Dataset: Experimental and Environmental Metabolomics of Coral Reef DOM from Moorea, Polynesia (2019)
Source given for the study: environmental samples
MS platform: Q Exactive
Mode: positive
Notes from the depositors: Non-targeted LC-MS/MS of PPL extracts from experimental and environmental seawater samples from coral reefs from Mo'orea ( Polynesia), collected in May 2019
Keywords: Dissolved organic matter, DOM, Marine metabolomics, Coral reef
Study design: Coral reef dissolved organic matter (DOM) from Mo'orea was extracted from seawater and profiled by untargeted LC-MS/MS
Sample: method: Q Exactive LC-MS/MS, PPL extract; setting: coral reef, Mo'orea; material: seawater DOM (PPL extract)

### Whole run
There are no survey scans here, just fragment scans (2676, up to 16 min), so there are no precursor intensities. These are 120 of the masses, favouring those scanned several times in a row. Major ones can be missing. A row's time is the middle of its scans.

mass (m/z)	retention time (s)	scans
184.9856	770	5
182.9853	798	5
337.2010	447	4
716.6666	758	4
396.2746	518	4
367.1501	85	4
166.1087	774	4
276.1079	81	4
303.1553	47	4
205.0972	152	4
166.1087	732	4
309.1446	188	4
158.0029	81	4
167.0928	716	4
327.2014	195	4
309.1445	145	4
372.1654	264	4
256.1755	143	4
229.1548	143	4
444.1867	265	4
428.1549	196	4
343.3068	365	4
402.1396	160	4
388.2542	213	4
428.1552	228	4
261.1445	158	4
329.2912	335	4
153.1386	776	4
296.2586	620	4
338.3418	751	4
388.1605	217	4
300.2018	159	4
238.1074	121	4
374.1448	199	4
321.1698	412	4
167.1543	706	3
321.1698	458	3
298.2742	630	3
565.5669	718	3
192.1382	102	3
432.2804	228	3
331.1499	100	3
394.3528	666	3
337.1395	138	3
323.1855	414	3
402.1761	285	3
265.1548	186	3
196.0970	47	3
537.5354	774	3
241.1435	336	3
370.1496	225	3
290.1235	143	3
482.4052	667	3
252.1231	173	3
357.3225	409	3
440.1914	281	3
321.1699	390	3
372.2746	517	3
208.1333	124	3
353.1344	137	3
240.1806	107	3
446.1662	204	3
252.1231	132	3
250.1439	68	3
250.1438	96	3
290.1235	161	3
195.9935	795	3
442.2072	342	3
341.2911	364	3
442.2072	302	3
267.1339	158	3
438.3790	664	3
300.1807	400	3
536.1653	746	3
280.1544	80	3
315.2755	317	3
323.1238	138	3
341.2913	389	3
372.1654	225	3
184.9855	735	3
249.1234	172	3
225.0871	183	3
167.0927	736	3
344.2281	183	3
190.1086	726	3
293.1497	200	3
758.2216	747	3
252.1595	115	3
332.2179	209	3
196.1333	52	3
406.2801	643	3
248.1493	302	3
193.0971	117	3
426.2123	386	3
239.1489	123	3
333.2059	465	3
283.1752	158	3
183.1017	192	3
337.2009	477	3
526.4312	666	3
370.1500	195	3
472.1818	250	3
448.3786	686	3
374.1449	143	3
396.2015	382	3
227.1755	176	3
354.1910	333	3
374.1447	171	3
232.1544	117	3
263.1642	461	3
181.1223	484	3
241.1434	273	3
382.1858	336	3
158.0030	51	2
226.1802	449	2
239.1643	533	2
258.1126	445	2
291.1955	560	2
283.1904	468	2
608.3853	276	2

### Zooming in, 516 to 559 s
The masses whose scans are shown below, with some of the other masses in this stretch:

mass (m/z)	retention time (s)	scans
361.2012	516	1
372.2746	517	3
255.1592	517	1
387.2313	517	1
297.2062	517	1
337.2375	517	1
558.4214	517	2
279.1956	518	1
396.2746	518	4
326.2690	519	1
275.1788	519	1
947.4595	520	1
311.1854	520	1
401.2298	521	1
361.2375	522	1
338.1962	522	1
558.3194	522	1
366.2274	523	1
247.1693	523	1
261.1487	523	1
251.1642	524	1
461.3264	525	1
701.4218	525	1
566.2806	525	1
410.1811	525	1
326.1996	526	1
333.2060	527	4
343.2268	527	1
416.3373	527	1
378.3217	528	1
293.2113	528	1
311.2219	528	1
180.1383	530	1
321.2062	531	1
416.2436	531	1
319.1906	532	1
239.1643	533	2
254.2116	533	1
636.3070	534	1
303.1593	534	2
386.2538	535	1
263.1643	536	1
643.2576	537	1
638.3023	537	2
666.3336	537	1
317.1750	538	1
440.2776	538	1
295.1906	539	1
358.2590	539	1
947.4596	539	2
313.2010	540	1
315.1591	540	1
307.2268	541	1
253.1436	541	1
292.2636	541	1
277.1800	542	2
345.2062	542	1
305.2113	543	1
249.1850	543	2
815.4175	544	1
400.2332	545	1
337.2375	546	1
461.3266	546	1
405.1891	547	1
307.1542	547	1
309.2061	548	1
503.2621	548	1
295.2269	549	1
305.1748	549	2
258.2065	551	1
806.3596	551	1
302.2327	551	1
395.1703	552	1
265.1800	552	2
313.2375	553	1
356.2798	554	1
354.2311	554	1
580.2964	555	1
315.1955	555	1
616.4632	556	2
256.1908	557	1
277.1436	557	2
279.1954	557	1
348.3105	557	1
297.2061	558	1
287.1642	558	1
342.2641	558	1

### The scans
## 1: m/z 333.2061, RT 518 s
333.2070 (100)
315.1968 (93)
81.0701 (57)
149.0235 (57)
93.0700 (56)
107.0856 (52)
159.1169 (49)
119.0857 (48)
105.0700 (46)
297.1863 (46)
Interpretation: Ion formula C20H29O4+; adduct and structure open.
Peaks: 81.0701 C6H9+; 93.0700 C7H9+; 105.0700 C8H9+; 107.0856 C8H11+; 119.0857 C9H11+; 149.0235 C8H5O3+; 159.1169 C12H15+; 333.2070 C20H29O4+ precursor

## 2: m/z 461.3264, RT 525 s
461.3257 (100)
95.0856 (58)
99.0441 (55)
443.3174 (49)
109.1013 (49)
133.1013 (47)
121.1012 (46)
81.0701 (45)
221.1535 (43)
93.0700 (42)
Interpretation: Ion formula C28H45O5+; adduct and structure open.
Peaks: 81.0701 C6H9+; 93.0700 C7H9+; 95.0856 C7H11+; 99.0441 C5H7O2+; 109.1013 C8H13+; 121.1012 C9H13+; 133.1013 C10H13+; 221.1535 C14H21O2+; 461.3257 C28H45O5+ precursor

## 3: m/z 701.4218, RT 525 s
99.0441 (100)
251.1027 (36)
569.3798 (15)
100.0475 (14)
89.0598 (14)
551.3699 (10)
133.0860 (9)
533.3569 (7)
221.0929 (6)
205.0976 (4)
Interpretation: Losses from the precursor: C5H8O4 to 569.3798. Fragments with one fitting formula: 133.0860 C6H13O3+, 99.0441 C5H7O2+, 89.0598 C4H9O2+. Tentative formulas, best first: C35H61N2O12+, score 0.33. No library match.

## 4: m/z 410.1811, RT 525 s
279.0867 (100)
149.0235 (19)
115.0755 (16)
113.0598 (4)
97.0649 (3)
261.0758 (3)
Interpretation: Likely formula C20H24O8 ([M+NH4]+, ion C20H28NO8+).
Peaks: 115.0755 C6H11O2+; 149.0235 C8H5O3+; 279.0867 C14H15O6+

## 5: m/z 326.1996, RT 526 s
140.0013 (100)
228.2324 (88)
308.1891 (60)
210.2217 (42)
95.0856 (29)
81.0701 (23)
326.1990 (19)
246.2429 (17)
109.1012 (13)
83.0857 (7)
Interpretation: Likely formula C14H31NO5S ([M+H]+, ion C14H32NO5S+).
Structure candidates for C14H31NO5S [M+H]+, most likely first: CCCCCCCCCCCC(O)C(N)COS(=O)(=O)O (in silico) 0.14; not listed 0.86
Peaks: 81.0701 C6H9+; 83.0857 C6H11+; 95.0856 C7H11+; 109.1012 C8H13+; 140.0013 C2H6NO4S+; 228.2324 C14H30NO+; 246.2429 C14H32NO2+; 308.1891 C14H30NO4S+; 326.1990 C14H32NO5S+ precursor

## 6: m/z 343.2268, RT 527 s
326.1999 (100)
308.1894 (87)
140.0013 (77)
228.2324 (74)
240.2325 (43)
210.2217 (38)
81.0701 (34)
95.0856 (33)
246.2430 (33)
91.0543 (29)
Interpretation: Elutes with scan 5, and together they fit one molecule, C14H31NO5S, as [M+H]+ there and [M+NH4]+ here. Going by this scan only: Ion formula C22H31O3+; adduct and structure open.
Peaks: 81.0701 C6H9+; 91.0543 C7H7+; 95.0856 C7H11+

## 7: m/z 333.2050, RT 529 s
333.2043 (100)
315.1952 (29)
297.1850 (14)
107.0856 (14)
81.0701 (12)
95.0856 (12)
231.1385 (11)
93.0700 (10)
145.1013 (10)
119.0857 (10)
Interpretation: Ion formula C20H29O4+; adduct and structure open. This scan alone may not settle the call.
Peaks: 81.0701 C6H9+; 93.0700 C7H9+; 95.0856 C7H11+; 107.0856 C8H11+; 119.0857 C9H11+; 145.1013 C11H13+; 231.1385 C15H19O2+; 297.1850 C20H25O2+; 315.1952 C20H27O3+; 333.2043 C20H29O4+ precursor

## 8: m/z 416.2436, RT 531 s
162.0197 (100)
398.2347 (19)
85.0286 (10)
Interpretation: Fragments with one fitting formula: 85.0286 C4H5O2+. Tentative formulas, best first: C19H39NNaO5S+, score 0.16. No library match.

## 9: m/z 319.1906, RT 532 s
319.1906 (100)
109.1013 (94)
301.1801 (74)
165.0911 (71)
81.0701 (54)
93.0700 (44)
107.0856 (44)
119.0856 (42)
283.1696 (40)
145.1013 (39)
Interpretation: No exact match. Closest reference: 12,15-dihydroxy-7-methyl-8-oxabicyclo[11.3.0]hexadeca-2,10-dien-9-one, CC1CCCC=CC2CC(O)CC2C(O)C=CC(=O)O1 ([M+H-H2O]+ 263.1642), shifted by +56.0262 (+C3H4O). Ion formula C19H27O4+. The scaffold is a hypothesis.
Peaks: 81.0701 C6H9+; 93.0700 C7H9+; 107.0856 C8H11+; 109.1013 C8H13+; 119.0856 C9H11+; 145.1013 C11H13+; 283.1696 C19H23O2+; 301.1801 C19H25O3+; 319.1906 C19H27O4+ precursor

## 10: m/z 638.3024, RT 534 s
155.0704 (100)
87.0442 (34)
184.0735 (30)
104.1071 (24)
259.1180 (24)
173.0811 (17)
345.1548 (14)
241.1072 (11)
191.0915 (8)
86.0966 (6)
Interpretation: Ion formula C28H48NO15+; adduct and structure open. Class: Carboxylic acids and derivatives.
Peaks: 87.0442 C4H7O2+; 155.0704 C8H11O3+; 173.0811 C8H13O4+; 191.0915 C8H15O5+; 241.1072 C12H17O5+; 259.1180 C12H19O6+; 345.1548 C16H25O8+

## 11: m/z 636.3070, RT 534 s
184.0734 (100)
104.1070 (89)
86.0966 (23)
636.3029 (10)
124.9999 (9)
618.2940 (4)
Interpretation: Fragments with one fitting formula: 104.1070 C5H14NO+, 86.0966 C5H12N+. Commonly read as 104.1070 (choline), though other structures fit. No confident formula. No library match.

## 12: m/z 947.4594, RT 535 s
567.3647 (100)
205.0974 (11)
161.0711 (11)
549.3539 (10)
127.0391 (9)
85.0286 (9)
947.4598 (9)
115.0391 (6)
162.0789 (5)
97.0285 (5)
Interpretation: Fragments with one fitting formula: 127.0391 C6H7O3+, 115.0391 C5H7O3+, 85.0286 C4H5O2+. No confident formula. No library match.

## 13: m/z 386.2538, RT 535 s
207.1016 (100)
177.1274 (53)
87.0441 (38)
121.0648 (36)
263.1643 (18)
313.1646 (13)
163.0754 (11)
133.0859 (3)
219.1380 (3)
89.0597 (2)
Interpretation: [M+NH4]+ of C20H32O6, probably Cc1cc(CCC(=O)OCCOCCOCCO)cc(C(C)(C)C)c1O. Class: Benzene and substituted derivatives.
Structure candidates for C20H32O6 [M+NH4]+, most likely first: Cc1cc(CCC(=O)OCCOCCOCCO)cc(C(C)(C)C)c1O 0.80; not listed 0.20
Peaks: 87.0441 C4H7O2+; 121.0648 C8H9O+; 163.0754 C10H11O2+; 177.1274 C12H17O+ from *Cc1cc(C)c(O)c(C(C)(C)C)c1; 207.1016 C12H15O3+; 313.1646 C16H25O6+ from *c1cc(CCC(=O)OCCOCCOCCO)cc(C)c1O

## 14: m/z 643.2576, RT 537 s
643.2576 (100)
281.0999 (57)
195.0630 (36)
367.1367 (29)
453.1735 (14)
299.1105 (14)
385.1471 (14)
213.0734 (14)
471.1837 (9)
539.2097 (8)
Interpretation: [M+Na]+ of C28H44O15, probably CC(O)CC(=O)OC(C)CC(=O)OC(C)CC(=O)OC(C)CC(=O)OC(C)CC(=O)OC(C)CC(=O)OC(C)CC(=O)O.
Structure candidates for C28H44O15 [M+Na]+, most likely first: CC(O)CC(=O)OC(C)CC(=O)OC(C)CC(=O)OC(C)CC(=O)OC(C)CC(=O)OC(C)CC(=O)OC(C)CC(=O)O 0.79; not listed 0.21
Peaks: 195.0630 C8H12NaO4+; 213.0734 C8H14NaO5+; 281.0999 C12H18NaO6+; 299.1105 C12H20NaO7+; 367.1367 C16H24NaO8+; 385.1471 C16H26NaO9+; 453.1735 C20H30NaO10+; 471.1837 C20H32NaO11+; 539.2097 C24H36NaO12+; 643.2576 C28H44NaO15+ precursor

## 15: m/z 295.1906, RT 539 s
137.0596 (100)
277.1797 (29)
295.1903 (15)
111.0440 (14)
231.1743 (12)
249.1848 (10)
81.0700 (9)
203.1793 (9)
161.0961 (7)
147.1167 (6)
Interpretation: Ion formula C17H27O4+; adduct and structure open.
Peaks: 81.0700 C6H9+; 111.0440 C6H7O2+; 137.0596 C8H9O2+; 147.1167 C11H15+; 161.0961 C11H13O+; 203.1793 C15H23+; 231.1743 C16H23O+; 249.1848 C16H25O2+; 277.1797 C17H25O3+; 295.1903 C17H27O4+ precursor

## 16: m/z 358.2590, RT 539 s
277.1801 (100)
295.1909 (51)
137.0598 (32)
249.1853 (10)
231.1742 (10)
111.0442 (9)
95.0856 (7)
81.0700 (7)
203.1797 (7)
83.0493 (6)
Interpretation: Tentatively COC(=O)CCCCCCCCCCC1(OC)OC(=O)C(C)=C1C or a related isomer (C19H32O5, [M+NH4]+).
Peaks: 81.0700 C6H9+; 83.0493 C5H7O+; 95.0856 C7H11+; 111.0442 C6H7O2+; 137.0598 C8H9O2+; 231.1742 C16H23O+; 249.1853 C16H25O2+; 277.1801 C17H25O3+; 295.1909 C17H27O4+

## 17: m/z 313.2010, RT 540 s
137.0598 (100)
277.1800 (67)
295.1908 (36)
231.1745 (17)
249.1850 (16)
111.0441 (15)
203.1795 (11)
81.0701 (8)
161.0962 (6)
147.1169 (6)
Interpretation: Ion formula C17H29O5+; adduct and structure open.
Peaks: 81.0701 C6H9+; 111.0441 C6H7O2+; 137.0598 C8H9O2+; 147.1169 C11H15+; 161.0962 C11H13O+; 203.1795 C15H23+; 231.1745 C16H23O+; 249.1850 C16H25O2+; 277.1800 C17H25O3+; 295.1908 C17H27O4+

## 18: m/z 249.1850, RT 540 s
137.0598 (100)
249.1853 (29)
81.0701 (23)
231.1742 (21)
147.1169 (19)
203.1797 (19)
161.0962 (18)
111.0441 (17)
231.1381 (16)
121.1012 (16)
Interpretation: Ion formula C16H25O2+; adduct and structure open.
Peaks: 81.0701 C6H9+; 111.0441 C6H7O2+; 121.1012 C9H13+; 137.0598 C8H9O2+; 147.1169 C11H15+; 161.0962 C11H13O+; 203.1797 C15H23+; 231.1742 C16H23O+; 249.1853 C16H25O2+ precursor

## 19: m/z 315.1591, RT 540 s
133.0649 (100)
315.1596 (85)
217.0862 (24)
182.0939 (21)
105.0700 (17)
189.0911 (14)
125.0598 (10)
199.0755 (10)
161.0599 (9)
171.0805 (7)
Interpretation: Ion formula C19H23O4+; adduct and structure open.
Peaks: 105.0700 C8H9+; 125.0598 C7H9O2+; 133.0649 C9H9O+; 161.0599 C10H9O2+; 171.0805 C12H11O+; 182.0939 C10H14O3+•; 189.0911 C12H13O2+; 199.0755 C13H11O2+; 217.0862 C13H13O3+; 315.1596 C19H23O4+ precursor

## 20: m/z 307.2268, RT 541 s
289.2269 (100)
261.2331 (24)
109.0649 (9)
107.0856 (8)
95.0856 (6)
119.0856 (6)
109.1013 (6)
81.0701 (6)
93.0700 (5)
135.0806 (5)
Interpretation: Ion formula C19H31O3+; adduct and structure open. Much of the strong signal is not assigned to this ion.

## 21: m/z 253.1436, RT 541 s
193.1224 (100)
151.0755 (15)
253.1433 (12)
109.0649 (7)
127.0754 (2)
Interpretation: Likely formula C14H20O4 ([M+H]+, ion C14H21O4+).
Peaks: 109.0649 C7H9O+; 151.0755 C9H11O2+; 193.1224 C12H17O2+; 253.1433 C14H21O4+ precursor

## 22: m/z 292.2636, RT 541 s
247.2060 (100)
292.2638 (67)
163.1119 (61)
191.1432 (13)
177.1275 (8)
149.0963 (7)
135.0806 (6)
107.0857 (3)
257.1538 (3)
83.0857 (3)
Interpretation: Ion formula C19H34NO+; adduct and structure open. Class: Benzene and substituted derivatives.
Peaks: 135.0806 C9H11O+; 149.0963 C10H13O+; 163.1119 C11H15O+; 177.1275 C12H17O+; 191.1432 C13H19O+; 247.2060 C17H27O+; 292.2638 C19H34NO+ precursor

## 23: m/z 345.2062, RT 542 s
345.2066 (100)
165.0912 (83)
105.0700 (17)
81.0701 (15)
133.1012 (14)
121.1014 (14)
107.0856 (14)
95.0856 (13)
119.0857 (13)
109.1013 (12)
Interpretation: Ion formula C21H29O4+; adduct and structure open.
Peaks: 81.0701 C6H9+; 95.0856 C7H11+; 105.0700 C8H9+; 107.0856 C8H11+; 109.1013 C8H13+; 119.0857 C9H11+; 121.1014 C9H13+; 133.1012 C10H13+; 165.0912 C10H13O2+; 345.2066 C21H29O4+ precursor

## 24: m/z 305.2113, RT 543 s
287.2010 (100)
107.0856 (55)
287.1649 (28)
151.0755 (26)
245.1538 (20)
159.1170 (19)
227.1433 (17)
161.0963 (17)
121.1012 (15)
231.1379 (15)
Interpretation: Elutes with scan 16, and together they fit one molecule, C19H32O5, as [M+NH4]+ there and [M+H-2H2O]+ here. The ion is then C19H29O3+.
Peaks: 107.0856 C8H11+; 121.1012 C9H13+; 151.0755 C9H11O2+; 159.1170 C12H15+; 161.0963 C11H13O+; 227.1433 C16H19O+; 231.1379 C15H19O2+; 245.1538 C16H21O2+; 287.2010 C19H27O2+

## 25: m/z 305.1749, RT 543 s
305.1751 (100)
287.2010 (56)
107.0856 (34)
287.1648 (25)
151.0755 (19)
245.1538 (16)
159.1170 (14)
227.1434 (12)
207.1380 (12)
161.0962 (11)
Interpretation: Ion formula C18H25O4+; adduct and structure open.
Peaks: 107.0856 C8H11+; 151.0755 C9H11O2+; 159.1170 C12H15+; 161.0962 C11H13O+; 207.1380 C13H19O2+; 227.1434 C16H19O+; 245.1538 C16H21O2+; 287.1648 C18H23O3+; 305.1751 C18H25O4+ precursor

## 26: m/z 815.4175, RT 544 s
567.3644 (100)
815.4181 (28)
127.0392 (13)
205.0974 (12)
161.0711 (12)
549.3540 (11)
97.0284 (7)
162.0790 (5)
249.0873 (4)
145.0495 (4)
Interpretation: Fragments with one fitting formula: 127.0392 C6H7O3+, 97.0284 C5H5O2+. No confident formula. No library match.

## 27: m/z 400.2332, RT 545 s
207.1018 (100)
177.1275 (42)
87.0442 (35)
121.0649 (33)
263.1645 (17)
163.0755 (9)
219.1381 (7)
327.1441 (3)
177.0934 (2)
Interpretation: Likely formula C20H30O7 ([M+NH4]+, ion C20H34NO7+).
Structure candidates for C20H30O7 [M+NH4]+, most likely first: Cc1cc(CCC(=O)OCCOCCOCC(=O)O)cc(C(C)(C)C)c1O (in silico) 0.10; not listed 0.90
Peaks: 87.0442 C4H7O2+; 121.0649 C8H9O+; 163.0755 C10H11O2+; 177.1275 C12H17O+; 207.1018 C12H15O3+; 219.1381 C14H19O2+; 263.1645 C16H23O3+

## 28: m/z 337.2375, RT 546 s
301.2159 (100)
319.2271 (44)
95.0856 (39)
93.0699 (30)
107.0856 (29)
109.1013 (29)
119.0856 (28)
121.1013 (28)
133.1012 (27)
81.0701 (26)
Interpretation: Ion formula C20H33O4+; adduct and structure open.
Peaks: 81.0701 C6H9+; 93.0699 C7H9+; 95.0856 C7H11+; 107.0856 C8H11+; 109.1013 C8H13+; 119.0856 C9H11+; 121.1013 C9H13+; 133.1012 C10H13+; 301.2159 C20H29O2+; 319.2271 C20H31O3+

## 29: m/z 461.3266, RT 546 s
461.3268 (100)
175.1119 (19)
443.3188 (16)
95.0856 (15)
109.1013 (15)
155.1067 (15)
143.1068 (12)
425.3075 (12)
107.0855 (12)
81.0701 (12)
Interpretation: Ion formula C28H45O5+; adduct and structure open.
Peaks: 81.0701 C6H9+; 95.0856 C7H11+; 107.0855 C8H11+; 109.1013 C8H13+; 143.1068 C8H15O2+; 155.1067 C9H15O2+; 175.1119 C12H15O+; 461.3268 C28H45O5+ precursor

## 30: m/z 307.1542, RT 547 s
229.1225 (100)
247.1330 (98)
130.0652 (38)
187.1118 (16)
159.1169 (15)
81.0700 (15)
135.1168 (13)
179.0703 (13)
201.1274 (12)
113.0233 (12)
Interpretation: Tentatively C=C1CCC(OC(C)=O)C2(C)CC3(O)OC(=O)C(C)=C3CC12 or a related isomer (C17H22O5, [M+H]+). Class: Prenol lipids.
Structure candidates for C17H22O5 [M+H]+, most likely first: C=C1CCC(OC(C)=O)C2(C)CC3(O)OC(=O)C(C)=C3CC12 0.30; not listed 0.70
Peaks: 81.0700 C6H9+; 113.0233 C5H5O3+; 135.1168 C10H15+; 159.1169 C12H15+; 179.0703 C10H11O3+; 187.1118 C13H15O+; 201.1274 C14H17O+; 229.1225 C15H17O2+; 247.1330 C15H19O3+

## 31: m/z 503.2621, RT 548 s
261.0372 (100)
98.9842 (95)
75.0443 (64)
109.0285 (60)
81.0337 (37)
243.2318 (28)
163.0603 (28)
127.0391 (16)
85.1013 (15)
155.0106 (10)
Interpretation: Best ion formula, uncertain: C26H40NaO8+. This ion alone may not settle the call.
Peaks: 75.0443 C3H7O2+; 81.0337 C5H5O+; 85.1013 C6H13+; 109.0285 C6H5O2+; 127.0391 C6H7O3+; 163.0603 C6H11O5+; 243.2318 C15H31O2+; 261.0372 C11H10NaO6+

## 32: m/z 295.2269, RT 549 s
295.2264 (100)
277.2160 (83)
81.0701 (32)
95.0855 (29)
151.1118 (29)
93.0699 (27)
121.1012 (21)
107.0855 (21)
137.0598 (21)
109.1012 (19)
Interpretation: Ion formula C18H31O3+; adduct and structure open.
Peaks: 81.0701 C6H9+; 93.0699 C7H9+; 95.0855 C7H11+; 107.0855 C8H11+; 109.1012 C8H13+; 121.1012 C9H13+; 137.0598 C8H9O2+; 151.1118 C10H15O+; 277.2160 C18H29O2+; 295.2264 C18H31O3+ precursor

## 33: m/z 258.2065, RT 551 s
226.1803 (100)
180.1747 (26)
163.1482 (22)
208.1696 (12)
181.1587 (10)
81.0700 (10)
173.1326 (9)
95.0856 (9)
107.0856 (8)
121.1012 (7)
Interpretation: Ion formula C14H28NO3+; adduct and structure open. Class: Fatty Acyls.
Peaks: 81.0700 C6H9+; 95.0856 C7H11+; 107.0856 C8H11+; 121.1012 C9H13+; 163.1482 C12H19+; 173.1326 C13H17+; 180.1747 C12H22N+; 181.1587 C12H21O+; 208.1696 C13H22NO+; 226.1803 C13H24NO2+

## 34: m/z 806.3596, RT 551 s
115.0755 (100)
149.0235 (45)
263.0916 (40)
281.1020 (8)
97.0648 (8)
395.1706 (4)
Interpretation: Fragments with one fitting formula: 115.0755 C6H11O2+, 97.0648 C6H9O+. No confident formula. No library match.

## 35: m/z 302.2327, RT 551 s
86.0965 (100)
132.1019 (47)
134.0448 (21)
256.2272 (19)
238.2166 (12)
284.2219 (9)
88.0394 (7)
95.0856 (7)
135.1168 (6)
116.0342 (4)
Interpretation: Likely formula C16H31NO4 ([M+H]+, ion C16H32NO4+). Class: Carboxylic acids and derivatives.
Peaks: 86.0965 C5H12N+; 88.0394 C3H6NO2+; 95.0856 C7H11+; 116.0342 C4H6NO3+; 132.1019 C6H14NO2+; 134.0448 C4H8NO4+; 135.1168 C10H15+; 238.2166 C15H28NO+; 256.2272 C15H30NO2+; 284.2219 C16H30NO3+

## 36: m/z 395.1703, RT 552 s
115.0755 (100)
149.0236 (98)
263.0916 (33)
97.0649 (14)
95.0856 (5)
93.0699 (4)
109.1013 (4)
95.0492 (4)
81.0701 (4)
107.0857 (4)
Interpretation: Likely formula C20H26O8 ([M+H]+, ion C20H27O8+).
Structure candidates for C20H26O8 [M+H]+, most likely first: 6-[2-(5-carboxypentoxycarbonyl)benzoyl]oxyhexanoic acid, O=C(O)CCCCCOC(=O)c1ccccc1C(=O)OCCCCCC(=O)O 0.11; CC1(C)OCC(COC(=O)c2ccccc2C(=O)OCC2COC(C)(C)O2)O1 0.08; not listed 0.81
Peaks: 81.0701 C6H9+; 93.0699 C7H9+; 95.0492 C6H7O+; 95.0856 C7H11+; 97.0649 C6H9O+; 107.0857 C8H11+; 109.1013 C8H13+; 115.0755 C6H11O2+; 149.0236 C8H5O3+; 263.0916 C14H15O5+

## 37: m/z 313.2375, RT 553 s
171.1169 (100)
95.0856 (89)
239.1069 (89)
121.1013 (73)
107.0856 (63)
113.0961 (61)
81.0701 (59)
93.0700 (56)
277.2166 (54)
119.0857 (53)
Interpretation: Ion formula C18H33O4+; adduct and structure open.
Structure candidates for C18H32O4 [M+H]+, most likely first: 10,12-dioxooctadecanoic acid, CCCCCCC(=O)CC(=O)CCCCCCCCC(=O)O 0.12; not listed 0.88
Peaks: 81.0701 C6H9+; 93.0700 C7H9+; 95.0856 C7H11+; 107.0856 C8H11+; 113.0961 C7H13O+; 119.0857 C9H11+; 121.1013 C9H13+; 171.1169 C13H15+; 277.2166 C18H29O2+

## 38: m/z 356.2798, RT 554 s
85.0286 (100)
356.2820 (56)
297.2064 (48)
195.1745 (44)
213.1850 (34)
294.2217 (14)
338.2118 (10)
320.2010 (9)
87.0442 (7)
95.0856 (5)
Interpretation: acylcarnitine; CAR 13:1; C20H37NO4; [M+H]+. The chain is known only by its carbons and double bonds.
Peaks: 85.0286 C4H5O2+; 87.0442 C4H7O2+; 95.0856 C7H11+; 195.1745 C13H23O+; 213.1850 C13H25O2+; 297.2064 C17H29O4+; 356.2820 C20H38NO4+ precursor

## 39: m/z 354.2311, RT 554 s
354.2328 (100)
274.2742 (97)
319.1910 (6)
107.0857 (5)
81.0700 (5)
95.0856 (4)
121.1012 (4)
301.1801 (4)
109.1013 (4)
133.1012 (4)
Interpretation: Losses from the precursor: SO3 to 274.2742. Fragments with one fitting formula: 107.0857 C8H11+. Tentative formulas, best first: C16H36NO5S+, score 0.22. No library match.

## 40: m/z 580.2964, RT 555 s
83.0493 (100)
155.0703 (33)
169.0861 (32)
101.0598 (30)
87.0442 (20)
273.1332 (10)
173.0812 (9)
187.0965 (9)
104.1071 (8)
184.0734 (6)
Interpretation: Ion formula C26H46NO13+; adduct and structure open. Class: Carboxylic acids and derivatives.
Peaks: 83.0493 C5H7O+; 87.0442 C4H7O2+; 101.0598 C5H9O2+; 155.0703 C8H11O3+; 169.0861 C9H13O3+; 173.0812 C8H13O4+; 187.0965 C9H15O4+; 273.1332 C13H21O6+

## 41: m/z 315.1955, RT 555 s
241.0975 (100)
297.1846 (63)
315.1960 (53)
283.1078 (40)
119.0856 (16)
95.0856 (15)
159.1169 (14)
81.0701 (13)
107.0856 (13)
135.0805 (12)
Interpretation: Ion formula C20H27O3+; adduct and structure open.
Peaks: 81.0701 C6H9+; 95.0856 C7H11+; 107.0856 C8H11+; 119.0856 C9H11+; 135.0805 C9H11O+; 159.1169 C12H15+; 297.1846 C20H25O2+; 315.1960 C20H27O3+ precursor

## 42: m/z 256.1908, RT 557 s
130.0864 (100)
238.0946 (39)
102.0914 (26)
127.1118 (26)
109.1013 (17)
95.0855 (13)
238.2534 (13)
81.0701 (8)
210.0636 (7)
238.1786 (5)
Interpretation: Ion formula C14H26NO3+; adduct and structure open.
Structure candidates for C14H25NO3 [M+H]+, most likely first: 1-(octanoylamino)cyclopentane-1-carboxylic acid, CCCCCCCC(=O)NC1(C(=O)O)CCCC1 0.19; not listed 0.81
Peaks: 81.0701 C6H9+; 95.0855 C7H11+; 102.0914 C5H12NO+; 109.1013 C8H13+; 127.1118 C8H15O+; 130.0864 C6H12NO2+

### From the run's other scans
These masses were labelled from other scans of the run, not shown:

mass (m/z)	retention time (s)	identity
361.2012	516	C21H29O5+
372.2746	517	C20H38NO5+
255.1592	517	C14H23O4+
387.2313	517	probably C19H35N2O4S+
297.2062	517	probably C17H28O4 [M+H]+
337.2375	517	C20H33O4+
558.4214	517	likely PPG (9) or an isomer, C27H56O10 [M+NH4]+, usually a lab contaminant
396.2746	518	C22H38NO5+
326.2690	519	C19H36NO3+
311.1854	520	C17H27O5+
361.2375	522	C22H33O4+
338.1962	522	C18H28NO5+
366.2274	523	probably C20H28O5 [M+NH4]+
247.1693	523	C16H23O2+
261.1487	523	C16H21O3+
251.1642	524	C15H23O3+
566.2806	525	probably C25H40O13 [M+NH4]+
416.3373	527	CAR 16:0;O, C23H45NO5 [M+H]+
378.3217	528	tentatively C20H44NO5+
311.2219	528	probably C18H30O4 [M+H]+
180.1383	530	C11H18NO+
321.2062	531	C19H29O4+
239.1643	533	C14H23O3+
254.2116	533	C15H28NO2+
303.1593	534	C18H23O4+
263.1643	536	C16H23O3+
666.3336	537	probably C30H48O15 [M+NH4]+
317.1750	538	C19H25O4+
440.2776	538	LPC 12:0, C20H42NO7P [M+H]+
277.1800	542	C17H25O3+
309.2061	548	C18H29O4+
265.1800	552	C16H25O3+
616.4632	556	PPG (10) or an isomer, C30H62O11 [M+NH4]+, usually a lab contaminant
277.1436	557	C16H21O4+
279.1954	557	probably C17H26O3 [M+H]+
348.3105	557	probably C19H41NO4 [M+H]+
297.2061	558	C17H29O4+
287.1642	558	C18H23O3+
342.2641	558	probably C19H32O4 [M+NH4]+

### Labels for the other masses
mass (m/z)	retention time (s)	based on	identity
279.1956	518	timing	probably [M+H-H2O]+ of the molecule that gives 297.2062 (C17H28O4)
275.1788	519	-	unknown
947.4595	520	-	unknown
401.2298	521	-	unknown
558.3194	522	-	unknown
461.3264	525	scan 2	C28H45O5+
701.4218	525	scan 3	unknown
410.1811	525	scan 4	probably C20H24O8 [M+NH4]+
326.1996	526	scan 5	probably C14H31NO5S [M+H]+
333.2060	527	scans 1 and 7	C20H29O4+
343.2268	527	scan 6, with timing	C22H31O3+, though it may just be [M+NH4]+ of the molecule that gives 326.1996 (C14H31NO5S)
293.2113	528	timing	probably [M+H-H2O]+ of the molecule that gives 311.2219 (C18H30O4)
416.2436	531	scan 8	unknown
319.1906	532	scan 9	C19H27O4+
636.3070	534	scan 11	unknown
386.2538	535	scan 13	likely Cc1cc(CCC(=O)OCCOCCOCCO)cc(C(C)(C)C)c1O, C20H32O6 [M+NH4]+, usually a lab contaminant
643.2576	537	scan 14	likely CC(O)CC(=O)OC(C)CC(=O)OC(C)CC(=O)OC(C)CC(=O)OC(C)CC(=O)OC(C)CC(=O)OC(C)CC(=O)O, C28H44O15 [M+Na]+, usually a lab contaminant
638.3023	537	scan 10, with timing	probably [M+NH4]+ of the molecule that gives 643.2576 (C28H44O15), usually a lab contaminant
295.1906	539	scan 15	C17H27O4+
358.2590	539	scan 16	tentatively COC(=O)CCCCCCCCCCC1(OC)OC(=O)C(C)=C1C or an isomer, C19H32O5 [M+NH4]+
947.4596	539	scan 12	unknown
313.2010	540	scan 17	C17H29O5+
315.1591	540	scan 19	C19H23O4+
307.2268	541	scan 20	probably C19H31O3+ (the spectrum may be mixed)
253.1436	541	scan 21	probably C14H20O4 [M+H]+
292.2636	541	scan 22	C19H34NO+
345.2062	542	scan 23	C21H29O4+
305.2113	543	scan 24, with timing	probably [M+H-2H2O]+ of the molecule that gives 358.2590 (tentatively COC(=O)CCCCCCCCCCC1(OC)OC(=O)C(C)=C1C or an isomer)
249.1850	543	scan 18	C16H25O2+
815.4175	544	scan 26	unknown
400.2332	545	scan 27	probably C20H30O7 [M+NH4]+
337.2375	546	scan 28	C20H33O4+
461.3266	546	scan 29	C28H45O5+
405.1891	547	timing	probably [M+Na]+ of the molecule that gives 400.2332 (C20H30O7)
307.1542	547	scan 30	tentatively C=C1CCC(OC(C)=O)C2(C)CC3(O)OC(=O)C(C)=C3CC12 or an isomer, C17H22O5 [M+H]+
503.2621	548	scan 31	tentatively C26H40NaO8+
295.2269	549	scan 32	C18H31O3+
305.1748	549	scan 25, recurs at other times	C18H25O4+ (perhaps background, or a peak's tail)
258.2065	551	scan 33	C14H28NO3+
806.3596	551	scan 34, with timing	probably [2M+NH4]+ of the molecule that gives 395.1703 (C20H26O8)
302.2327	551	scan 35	probably C16H31NO4 [M+H]+
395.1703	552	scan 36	probably C20H26O8 [M+H]+
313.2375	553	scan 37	C18H33O4+
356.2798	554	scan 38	CAR 13:1, C20H37NO4 [M+H]+
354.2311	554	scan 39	unknown
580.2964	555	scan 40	C26H46NO13+
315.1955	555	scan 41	C20H27O3+
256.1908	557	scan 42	C14H26NO3+

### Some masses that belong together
- At 517 s, 2 masses probably come from one molecule, C17H28O4: 297.2062 [M+H]+ and 279.1956 [M+H-H2O]+.
- At 528 s, 2 masses probably come from one molecule, C18H30O4: 311.2219 [M+H]+ and 293.2113 [M+H-H2O]+.
- At 537 s, 2 masses probably come from one molecule, likely CC(O)CC(=O)OC(C)CC(=O)OC(C)CC(=O)OC(C)CC(=O)OC(C)CC(=O)OC(C)CC(=O)OC(C)CC(=O)O (C28H44O15), usually a lab contaminant: 643.2576 [M+Na]+ and 638.3023 [M+NH4]+.
- At 539 s, 2 masses probably come from one molecule, tentatively COC(=O)CCCCCCCCCCC1(OC)OC(=O)C(C)=C1C or an isomer (C19H32O5): 358.2590 [M+NH4]+ and 305.2113 [M+H-2H2O]+.
- At 545 s, 2 masses probably come from one molecule, C20H30O7: 400.2332 [M+NH4]+ and 405.1891 [M+Na]+.
- At 552 s, 2 masses probably come from one molecule, C20H26O8: 395.1703 [M+H]+ and 806.3596 [2M+NH4]+.